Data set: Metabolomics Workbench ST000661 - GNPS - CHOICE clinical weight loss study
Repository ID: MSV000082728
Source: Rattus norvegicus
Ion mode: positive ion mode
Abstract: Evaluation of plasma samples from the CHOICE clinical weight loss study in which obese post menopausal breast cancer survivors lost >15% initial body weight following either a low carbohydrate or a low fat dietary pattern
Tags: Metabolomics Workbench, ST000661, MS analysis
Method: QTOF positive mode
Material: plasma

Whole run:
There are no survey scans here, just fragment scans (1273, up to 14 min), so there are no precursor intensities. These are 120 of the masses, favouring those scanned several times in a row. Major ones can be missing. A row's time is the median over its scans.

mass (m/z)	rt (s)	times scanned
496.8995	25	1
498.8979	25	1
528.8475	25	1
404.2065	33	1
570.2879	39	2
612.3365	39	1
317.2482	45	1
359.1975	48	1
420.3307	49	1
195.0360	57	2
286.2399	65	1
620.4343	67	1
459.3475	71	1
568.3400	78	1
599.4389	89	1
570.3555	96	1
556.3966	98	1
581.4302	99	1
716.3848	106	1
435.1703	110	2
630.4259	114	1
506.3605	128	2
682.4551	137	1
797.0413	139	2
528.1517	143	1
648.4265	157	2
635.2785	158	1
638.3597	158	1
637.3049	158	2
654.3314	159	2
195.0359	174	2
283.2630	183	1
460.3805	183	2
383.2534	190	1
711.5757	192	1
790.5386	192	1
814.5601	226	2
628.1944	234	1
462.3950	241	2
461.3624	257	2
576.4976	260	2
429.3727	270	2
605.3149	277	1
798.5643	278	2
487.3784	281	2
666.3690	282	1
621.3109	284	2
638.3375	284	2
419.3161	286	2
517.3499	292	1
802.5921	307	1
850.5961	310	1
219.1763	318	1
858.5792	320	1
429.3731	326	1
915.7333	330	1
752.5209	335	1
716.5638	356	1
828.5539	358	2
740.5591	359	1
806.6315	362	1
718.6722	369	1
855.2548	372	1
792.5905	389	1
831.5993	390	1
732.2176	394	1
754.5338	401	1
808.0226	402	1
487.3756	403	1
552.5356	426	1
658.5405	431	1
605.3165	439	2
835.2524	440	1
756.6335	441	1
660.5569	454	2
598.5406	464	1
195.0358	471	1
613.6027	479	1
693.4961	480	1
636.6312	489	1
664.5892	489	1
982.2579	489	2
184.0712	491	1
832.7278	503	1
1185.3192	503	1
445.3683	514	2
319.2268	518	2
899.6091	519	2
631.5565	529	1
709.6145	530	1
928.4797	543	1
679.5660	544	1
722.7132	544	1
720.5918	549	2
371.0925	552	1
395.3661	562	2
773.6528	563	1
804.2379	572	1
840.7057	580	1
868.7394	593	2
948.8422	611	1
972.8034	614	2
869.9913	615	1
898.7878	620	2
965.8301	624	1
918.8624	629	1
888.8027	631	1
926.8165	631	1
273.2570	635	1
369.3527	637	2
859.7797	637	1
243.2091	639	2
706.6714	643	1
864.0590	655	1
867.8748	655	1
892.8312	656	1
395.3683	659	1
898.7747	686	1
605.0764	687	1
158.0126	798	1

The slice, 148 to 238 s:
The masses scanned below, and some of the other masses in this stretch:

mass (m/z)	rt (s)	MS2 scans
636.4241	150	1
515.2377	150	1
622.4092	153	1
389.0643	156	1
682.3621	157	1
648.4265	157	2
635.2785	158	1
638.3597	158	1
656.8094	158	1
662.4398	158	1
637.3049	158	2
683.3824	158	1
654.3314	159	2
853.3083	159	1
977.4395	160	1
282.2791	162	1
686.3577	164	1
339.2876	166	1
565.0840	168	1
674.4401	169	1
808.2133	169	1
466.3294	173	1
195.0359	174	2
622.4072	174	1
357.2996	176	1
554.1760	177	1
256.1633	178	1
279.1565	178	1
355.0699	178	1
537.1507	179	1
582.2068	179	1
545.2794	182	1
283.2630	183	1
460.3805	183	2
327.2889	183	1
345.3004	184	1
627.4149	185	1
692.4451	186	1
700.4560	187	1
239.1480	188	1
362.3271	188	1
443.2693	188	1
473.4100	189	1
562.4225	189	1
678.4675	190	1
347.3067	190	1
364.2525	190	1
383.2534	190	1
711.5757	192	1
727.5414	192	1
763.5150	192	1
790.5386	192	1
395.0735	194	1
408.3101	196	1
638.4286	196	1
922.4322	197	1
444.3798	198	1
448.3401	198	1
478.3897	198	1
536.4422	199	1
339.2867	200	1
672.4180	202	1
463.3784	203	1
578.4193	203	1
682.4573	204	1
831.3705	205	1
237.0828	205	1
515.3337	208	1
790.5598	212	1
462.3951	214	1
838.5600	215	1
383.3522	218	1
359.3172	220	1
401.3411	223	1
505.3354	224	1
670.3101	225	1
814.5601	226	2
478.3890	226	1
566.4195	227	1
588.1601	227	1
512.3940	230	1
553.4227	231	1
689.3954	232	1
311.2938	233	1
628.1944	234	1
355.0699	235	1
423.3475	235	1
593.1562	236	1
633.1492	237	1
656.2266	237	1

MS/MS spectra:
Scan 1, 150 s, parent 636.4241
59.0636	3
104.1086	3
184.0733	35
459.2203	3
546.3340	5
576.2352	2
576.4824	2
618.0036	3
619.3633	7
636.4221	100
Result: C32H63NO9P+; most likely C32H62NO9P as [M+H]+. No structure assigned. Class: Glycerophospholipids.
Peak formulas, by exact mass: m/z 184.0733 C5H15NO4P+ | m/z 546.3340 C28H51O8P+• | m/z 636.4221 C32H63NO9P+ (precursor)

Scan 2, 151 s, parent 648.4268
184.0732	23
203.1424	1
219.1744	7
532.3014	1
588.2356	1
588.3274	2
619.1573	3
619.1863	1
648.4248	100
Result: Ion formula probably C33H63NO9P+. This scan alone may not settle the call.
Peak formulas, by exact mass: m/z 184.0732 C5H15NO4P+ | m/z 219.1744 C15H23O+ | m/z 532.3014 C26H47NO8P+ | m/z 648.4248 C33H63NO9P+ (precursor)

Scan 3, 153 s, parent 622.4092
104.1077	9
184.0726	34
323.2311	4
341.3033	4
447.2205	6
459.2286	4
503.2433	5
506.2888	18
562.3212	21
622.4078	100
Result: Ion formula probably C31H61NO9P+.
Peak formulas, by exact mass: m/z 104.1077 C5H14NO+ | m/z 184.0726 C5H15NO4P+ | m/z 506.2888 C24H45NO8P+ | m/z 622.4078 C31H61NO9P+ (precursor)

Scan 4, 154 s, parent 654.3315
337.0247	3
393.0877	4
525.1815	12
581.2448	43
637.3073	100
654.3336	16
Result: [M+NH4]+ of C33H50O8P2; best candidate, uncertain: CC(C)(C)c1ccc(OP2(=O)OCC3(CO2)COP(=O)(Oc2ccc(C(C)(C)C)cc2C(C)(C)C)OC3)c(C(C)(C)C)c1.
Peak formulas, by exact mass: m/z 525.1815 C25H35O8P2+ | m/z 581.2448 C29H43O8P2+ | m/z 637.3073 C33H51O8P2+ | m/z 654.3336 C33H54NO8P2+ (precursor)
Possible structures for C33H50O8P2 [M+NH4]+ (probability): CC(C)(C)c1ccc(OP2(=O)OCC3(CO2)COP(=O)(Oc2ccc(C(C)(C)C)cc2C(C)(C)C)OC3)c(C(C)(C)C)c1 (63%) | something else (37%)

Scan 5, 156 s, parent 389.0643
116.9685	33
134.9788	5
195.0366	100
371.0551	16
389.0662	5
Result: Possibly a dimer of the ion at 195.0366. Losses from the precursor: H2O to 371.0551.

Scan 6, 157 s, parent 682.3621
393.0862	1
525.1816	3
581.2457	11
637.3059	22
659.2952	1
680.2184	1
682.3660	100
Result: Tentative formulas, best first: C31H56NO15+ 0.27. Losses from the precursor: C2H7N to 637.3059.

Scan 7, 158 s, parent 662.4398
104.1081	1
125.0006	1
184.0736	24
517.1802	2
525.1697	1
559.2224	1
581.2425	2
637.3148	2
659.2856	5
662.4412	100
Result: Probably PS O-28:2, C34H64NO9P, as [M+H]+. This scan alone may not settle the call.
Peak formulas, by exact mass: m/z 184.0736 C5H15NO4P+ | m/z 662.4412 C34H65NO9P+ (precursor)

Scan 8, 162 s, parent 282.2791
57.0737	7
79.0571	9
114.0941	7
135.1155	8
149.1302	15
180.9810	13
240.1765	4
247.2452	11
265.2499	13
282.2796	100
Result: The ion is C18H36NO+.

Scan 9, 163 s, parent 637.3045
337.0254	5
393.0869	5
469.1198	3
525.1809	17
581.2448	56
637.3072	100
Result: Comes out with scan 4, and together they fit one molecule, C33H50O8P2, as [M+NH4]+ there and [M+H]+ here. That would make the ion C33H51O8P2+.
Peak formulas, by exact mass: m/z 393.0869 C15H23O8P2+ | m/z 469.1198 C21H27O8P2+ | m/z 525.1809 C25H35O8P2+ | m/z 581.2448 C29H43O8P2+ | m/z 637.3072 C33H51O8P2+ (precursor)

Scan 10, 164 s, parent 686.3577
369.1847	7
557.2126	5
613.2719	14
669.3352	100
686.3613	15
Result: Tentative formulas, best first: C43H48N3O5+ 0.24.

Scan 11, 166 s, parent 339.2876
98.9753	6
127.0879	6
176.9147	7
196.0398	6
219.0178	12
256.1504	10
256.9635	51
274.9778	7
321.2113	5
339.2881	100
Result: Ion formula probably C21H39O3+. This scan alone may not settle the call.

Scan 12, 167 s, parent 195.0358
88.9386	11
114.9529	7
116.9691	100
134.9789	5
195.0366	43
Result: Reads as inorganic or metal-containing ion.

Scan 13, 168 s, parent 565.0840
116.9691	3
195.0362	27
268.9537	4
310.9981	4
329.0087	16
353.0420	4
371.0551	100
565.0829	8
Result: Tentative formulas, best first: C16H27N2O16P2+ 0.63. The first would be C16H26N2O16P2 as [M+H]+. If C16H27N2O16P2+: fragment formulas: 371.0551 C14H17N2O6P2+, 329.0087 C7H9N2O13+.

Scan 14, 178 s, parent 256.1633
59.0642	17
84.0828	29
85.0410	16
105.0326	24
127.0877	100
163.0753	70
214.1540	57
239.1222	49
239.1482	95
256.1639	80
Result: Losses from the precursor: C2H2O to 214.1540.

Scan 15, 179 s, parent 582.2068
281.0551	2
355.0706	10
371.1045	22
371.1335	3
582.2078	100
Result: Reads as siloxane background ion. This scan alone may not settle the call.

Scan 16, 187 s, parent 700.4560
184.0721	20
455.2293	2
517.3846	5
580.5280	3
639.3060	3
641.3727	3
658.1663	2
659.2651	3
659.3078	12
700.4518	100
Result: Ion formula probably C35H68NNaO9P+. Another ion of the same compound would help confirm this.

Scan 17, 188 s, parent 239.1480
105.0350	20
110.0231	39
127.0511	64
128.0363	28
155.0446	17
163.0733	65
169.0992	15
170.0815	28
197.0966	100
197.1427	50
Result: Small ions: 110.0231 C5H4NO2+.

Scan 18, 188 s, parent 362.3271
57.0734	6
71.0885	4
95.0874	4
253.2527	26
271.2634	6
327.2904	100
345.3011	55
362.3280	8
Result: Probably MG 17:0, C20H40O4, as [M+NH4]+.
Peak formulas, by exact mass: m/z 253.2527 C17H33O+ | m/z 271.2634 C17H35O2+ | m/z 327.2904 C20H39O3+ | m/z 345.3011 C20H41O4+ | m/z 362.3280 C20H44NO4+ (precursor)

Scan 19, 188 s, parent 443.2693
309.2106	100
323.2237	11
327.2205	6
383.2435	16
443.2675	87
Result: Tentative formulas, best first: C29H35N2O2+ 0.56. The first would be C29H34N2O2 as [M+H]+.

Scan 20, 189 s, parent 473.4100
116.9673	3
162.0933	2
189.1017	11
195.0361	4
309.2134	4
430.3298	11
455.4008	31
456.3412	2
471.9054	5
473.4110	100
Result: Ion formula probably C30H53N2O2+.
Peak formulas, by exact mass: m/z 189.1017 C11H13N2O+ | m/z 455.4008 C30H51N2O+ | m/z 473.4110 C30H53N2O2+ (precursor)

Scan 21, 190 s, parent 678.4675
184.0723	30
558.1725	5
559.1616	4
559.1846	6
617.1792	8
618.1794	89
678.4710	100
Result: Ion formula probably C35H69NO9P+.

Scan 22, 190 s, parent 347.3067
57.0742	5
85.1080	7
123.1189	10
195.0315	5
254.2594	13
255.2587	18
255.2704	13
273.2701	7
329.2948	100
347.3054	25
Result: Tentative formulas, best first: C22H39N2O+ 0.56. The first would be C22H38N2O as [M+H]+.

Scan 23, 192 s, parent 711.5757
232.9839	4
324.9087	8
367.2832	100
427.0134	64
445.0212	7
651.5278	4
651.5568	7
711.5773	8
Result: Elutes with scan 18, and the two masses fit one molecule, C20H40O4, as [M+NH4]+ there and [2M+Na]+ here. The ion is then C40H80NaO8+.

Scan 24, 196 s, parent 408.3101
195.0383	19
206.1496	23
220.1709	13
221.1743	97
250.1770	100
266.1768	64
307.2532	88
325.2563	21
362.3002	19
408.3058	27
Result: Ion formula probably C24H42NO4+. This scan alone may not settle the call.

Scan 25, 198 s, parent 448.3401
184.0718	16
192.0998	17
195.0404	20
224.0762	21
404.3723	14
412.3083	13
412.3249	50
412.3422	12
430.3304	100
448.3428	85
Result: Ion formula probably C25H47NNaO4+.
Peak formulas, by exact mass: m/z 192.0998 C9H15NNaO2+ | m/z 430.3304 C25H45NNaO3+ | m/z 448.3428 C25H47NNaO4+ (precursor)

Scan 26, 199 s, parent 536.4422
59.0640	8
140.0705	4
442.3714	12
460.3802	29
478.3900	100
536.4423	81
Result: Tentative formulas, best first: C31H58N3O4+ 0.18.

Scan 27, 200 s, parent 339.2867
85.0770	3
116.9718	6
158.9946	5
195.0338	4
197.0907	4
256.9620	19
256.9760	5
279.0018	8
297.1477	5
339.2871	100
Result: The ion is C19H40NaO3+. Another ion of the same compound would help confirm this.

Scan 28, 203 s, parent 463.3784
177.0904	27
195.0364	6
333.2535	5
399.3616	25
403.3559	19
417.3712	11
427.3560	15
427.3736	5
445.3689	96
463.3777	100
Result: C29H51O4+; most likely C29H50O4 as [M+H]+. No structure assigned.
Peak formulas, by exact mass: m/z 177.0904 C11H13O2+ | m/z 399.3616 C28H47O+ | m/z 403.3559 C27H47O2+ | m/z 417.3712 C28H49O2+ | m/z 427.3560 C29H47O2+ | m/z 445.3689 C29H49O3+ | m/z 463.3777 C29H51O4+ (precursor)
Possible structures for C29H50O4 [M+H]+ (probability): CC1=C(C)C(=O)C2(CCC(C)(O)CCCC(C)CCCC(C)CCCC(C)C)OC2(C)C1=O (12%) | Alpha-Tocospiro A, CC(=O)C1(O)C(C)=C(C)C(=O)C12CCC(C)(CCCC(C)CCCC(C)CCCC(C)C)O2 (11%) | CC1=C(CCC(C)(O)CCCC(C)CCCC(C)CCCC(C)C)C(=O)C2(C)OC2(C)C1=O (11%) | CC(=O)C12OC(C)(CCCC(C)CCCC(C)CCCC(C)C)CCC1(O)C(=O)C(C)=C2C (5%) | CC1=C2CCC(C)(CCCC(C)CCCC(C)CCCC(C)C)OC23OC3(C)C(C)(O)C1=O (3%) | something else (58%)

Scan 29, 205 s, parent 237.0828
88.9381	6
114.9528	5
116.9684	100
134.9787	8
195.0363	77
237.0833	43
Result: Reads as inorganic or metal-containing ion.

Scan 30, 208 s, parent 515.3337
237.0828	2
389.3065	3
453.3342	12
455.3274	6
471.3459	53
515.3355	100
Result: Ion formula probably C29H48NaO6+.
Peak formulas, by exact mass: m/z 389.3065 C25H41O3+ | m/z 453.3342 C28H46NaO3+ | m/z 471.3459 C28H48NaO4+ | m/z 515.3355 C29H48NaO6+ (precursor)

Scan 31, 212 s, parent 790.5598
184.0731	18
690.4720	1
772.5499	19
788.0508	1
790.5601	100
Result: Ion formula probably C42H81NO10P+. Class: Glycerophospholipids.
Peak formulas, by exact mass: m/z 184.0731 C5H15NO4P+ | m/z 772.5499 C42H79NO9P+ | m/z 790.5601 C42H81NO10P+ (precursor)

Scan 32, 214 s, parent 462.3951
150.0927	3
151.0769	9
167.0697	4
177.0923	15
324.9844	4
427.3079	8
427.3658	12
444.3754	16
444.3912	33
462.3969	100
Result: Ion formula probably C29H52NO3+. This scan alone may not settle the call.

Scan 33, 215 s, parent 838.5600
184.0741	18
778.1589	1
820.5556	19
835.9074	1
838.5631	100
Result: Ion formula probably C46H81NO10P+. This scan alone may not settle the call.

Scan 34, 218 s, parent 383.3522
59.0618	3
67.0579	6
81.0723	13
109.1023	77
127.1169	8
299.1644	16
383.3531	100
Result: The ion is C24H47O3+. This scan alone may not settle the call.
Peak formulas, by exact mass: m/z 109.1023 C8H13+ | m/z 383.3531 C24H47O3+ (precursor)

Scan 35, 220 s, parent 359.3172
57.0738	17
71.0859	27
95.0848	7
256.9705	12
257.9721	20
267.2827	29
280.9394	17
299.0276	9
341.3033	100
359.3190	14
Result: Ion formula probably C21H43O4+.

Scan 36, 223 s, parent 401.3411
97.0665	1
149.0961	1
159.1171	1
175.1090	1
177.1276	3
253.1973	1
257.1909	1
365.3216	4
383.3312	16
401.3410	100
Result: Likely 7-alpha-hydroxy-4-cholesten-3-one, CC(C)CCCC(C)C1CCC2C3C(O)CC4=CC(=O)CCC4(C)C3CCC12C or a close isomer (C27H44O2, [M+H]+). Class: Steroids and steroid derivatives.
Peak formulas, by exact mass: m/z 149.0961 C10H13O+ | m/z 159.1171 C12H15+ | m/z 177.1276 C12H17O+ | m/z 257.1909 C18H25O+ | m/z 365.3216 C27H41+ | m/z 383.3312 C27H43O+ | m/z 401.3410 C27H45O2+ (precursor)
Possible structures for C27H44O2 [M+H]+ (probability): 7-alpha-hydroxy-4-cholesten-3-one, CC(C)CCCC(C)C1CCC2C3C(O)CC4=CC(=O)CCC4(C)C3CCC12C (40%) | CC(C)CCCC(C)C1CCC2C3C(O)CC4=CCC(=O)CC4(C)C3CCC12C (12%) | CC(C)CCCC(C)C1CC(O)C2C3CC=C4CC(=O)CCC4(C)C3CCC12C (10%) | 7-Dehydrocholesterol 5,6-oxide, CC(C)CCCC(C)C1CCC2C3=CC4OC45CC(O)CCC5(C)C3CCC21C (6%) | CC(C)CCCC(C)C1CC(O)C2C3=CC(=O)C4CCCCC4(C)C3CCC12C (5%) | something else (27%)

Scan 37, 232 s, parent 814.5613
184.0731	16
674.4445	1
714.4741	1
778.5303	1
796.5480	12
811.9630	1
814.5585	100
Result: C44H81NO10P+; most likely C44H80NO10P as [M+H]+. No structure assigned. Class: Glycerophospholipids.
Peak formulas, by exact mass: m/z 184.0731 C5H15NO4P+ | m/z 714.4741 C38H69NO9P+ | m/z 796.5480 C44H79NO9P+ | m/z 814.5585 C44H81NO10P+ (precursor)

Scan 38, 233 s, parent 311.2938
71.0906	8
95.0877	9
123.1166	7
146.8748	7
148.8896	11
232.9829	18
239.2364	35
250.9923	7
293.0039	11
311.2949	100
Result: The ion is C20H39O2+. This scan alone may not settle the call.

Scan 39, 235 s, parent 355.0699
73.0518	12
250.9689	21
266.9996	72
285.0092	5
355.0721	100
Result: Reads as siloxane background ion.

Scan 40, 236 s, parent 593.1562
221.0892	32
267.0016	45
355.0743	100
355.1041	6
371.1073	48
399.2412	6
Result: Reads as siloxane background ion. This scan alone may not settle the call.

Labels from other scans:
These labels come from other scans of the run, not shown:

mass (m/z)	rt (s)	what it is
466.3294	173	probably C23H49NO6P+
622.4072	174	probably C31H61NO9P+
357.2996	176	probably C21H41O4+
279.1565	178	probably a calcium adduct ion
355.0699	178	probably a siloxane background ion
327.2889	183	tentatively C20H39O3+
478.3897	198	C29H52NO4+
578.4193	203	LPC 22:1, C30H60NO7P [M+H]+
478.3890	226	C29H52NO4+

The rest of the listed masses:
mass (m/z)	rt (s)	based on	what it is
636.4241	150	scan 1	probably C32H62NO9P [M+H]+
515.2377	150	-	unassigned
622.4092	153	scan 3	tentatively C31H61NO9P+
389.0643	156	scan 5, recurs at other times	unassigned (perhaps background, or a peak's tail)
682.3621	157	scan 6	unassigned
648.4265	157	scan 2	tentatively C33H63NO9P+
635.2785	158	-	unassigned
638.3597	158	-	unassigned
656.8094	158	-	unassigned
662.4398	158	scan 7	likely PS O-28:2, C34H64NO9P [M+H]+
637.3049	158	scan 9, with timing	probably [M+H]+ of the molecule that gives 654.3314 (C33H50O8P2), usually a lab contaminant
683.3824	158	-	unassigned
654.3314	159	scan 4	tentatively CC(C)(C)c1ccc(OP2(=O)OCC3(CO2)COP(=O)(Oc2ccc(C(C)(C)C)cc2C(C)(C)C)OC3)c(C(C)(C)C)c1, C33H50O8P2 [M+NH4]+, usually a lab contaminant
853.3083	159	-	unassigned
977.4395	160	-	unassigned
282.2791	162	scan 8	probably C18H36NO+
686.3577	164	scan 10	unassigned
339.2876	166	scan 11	tentatively C21H39O3+
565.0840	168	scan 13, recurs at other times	unassigned (perhaps background, or a peak's tail)
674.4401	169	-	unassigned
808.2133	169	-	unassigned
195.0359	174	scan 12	probably an inorganic or metal-containing ion
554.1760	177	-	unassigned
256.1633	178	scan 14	unassigned
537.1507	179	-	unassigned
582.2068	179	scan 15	probably a siloxane background ion
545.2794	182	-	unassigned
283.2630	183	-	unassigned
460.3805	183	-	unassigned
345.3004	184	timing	probably [M+H]+ of the molecule that gives 362.3271 (likely MG 17:0)
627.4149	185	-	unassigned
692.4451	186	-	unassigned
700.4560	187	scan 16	tentatively C35H68NNaO9P+
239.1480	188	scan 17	unassigned
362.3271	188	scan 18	likely MG 17:0, C20H40O4 [M+NH4]+
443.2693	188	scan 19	unassigned
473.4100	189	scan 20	tentatively C30H53N2O2+
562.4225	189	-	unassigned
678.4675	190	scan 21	tentatively C35H69NO9P+
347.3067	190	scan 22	unassigned
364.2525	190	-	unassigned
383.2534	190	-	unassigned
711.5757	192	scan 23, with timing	probably [2M+Na]+ of the molecule that gives 362.3271 (likely MG 17:0)
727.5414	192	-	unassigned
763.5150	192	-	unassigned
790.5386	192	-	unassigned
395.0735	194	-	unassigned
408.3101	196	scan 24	tentatively C24H42NO4+
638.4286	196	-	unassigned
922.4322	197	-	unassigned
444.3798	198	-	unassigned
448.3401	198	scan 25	tentatively C25H47NNaO4+
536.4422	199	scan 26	unassigned
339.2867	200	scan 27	probably C19H40NaO3+
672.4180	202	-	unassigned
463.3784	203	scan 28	probably C29H50O4 [M+H]+
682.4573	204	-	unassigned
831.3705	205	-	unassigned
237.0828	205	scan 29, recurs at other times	probably an inorganic or metal-containing ion (perhaps background, or a peak's tail)
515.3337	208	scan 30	tentatively C29H48NaO6+
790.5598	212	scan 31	tentatively C42H81NO10P+
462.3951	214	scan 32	tentatively C29H52NO3+
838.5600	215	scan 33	tentatively C46H81NO10P+
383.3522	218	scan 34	probably C24H47O3+
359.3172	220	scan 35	tentatively C21H43O4+
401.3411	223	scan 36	likely 7-alpha-hydroxy-4-cholesten-3-one or an isomer, C27H44O2 [M+H]+
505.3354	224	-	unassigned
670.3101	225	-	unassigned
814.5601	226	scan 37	probably C44H80NO10P [M+H]+
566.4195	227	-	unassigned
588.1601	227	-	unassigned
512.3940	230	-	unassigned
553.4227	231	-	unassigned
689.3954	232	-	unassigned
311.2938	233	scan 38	probably C20H39O2+
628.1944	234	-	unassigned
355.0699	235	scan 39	probably a siloxane background ion
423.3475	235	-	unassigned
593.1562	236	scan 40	probably a siloxane background ion
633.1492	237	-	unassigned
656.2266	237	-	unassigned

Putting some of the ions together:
- At 159 s, 2 masses probably come from one molecule, tentatively CC(C)(C)c1ccc(OP2(=O)OCC3(CO2)COP(=O)(Oc2ccc(C(C)(C)C)cc2C(C)(C)C)OC3)c(C(C)(C)C)c1 (C33H50O8P2), usually a lab contaminant: 654.3314 [M+NH4]+ and 637.3049 [M+H]+.
- At 188 s, 3 masses probably come from one molecule, likely MG 17:0 (C20H40O4): 362.3271 [M+NH4]+, 345.3004 [M+H]+ and 711.5757 [2M+Na]+.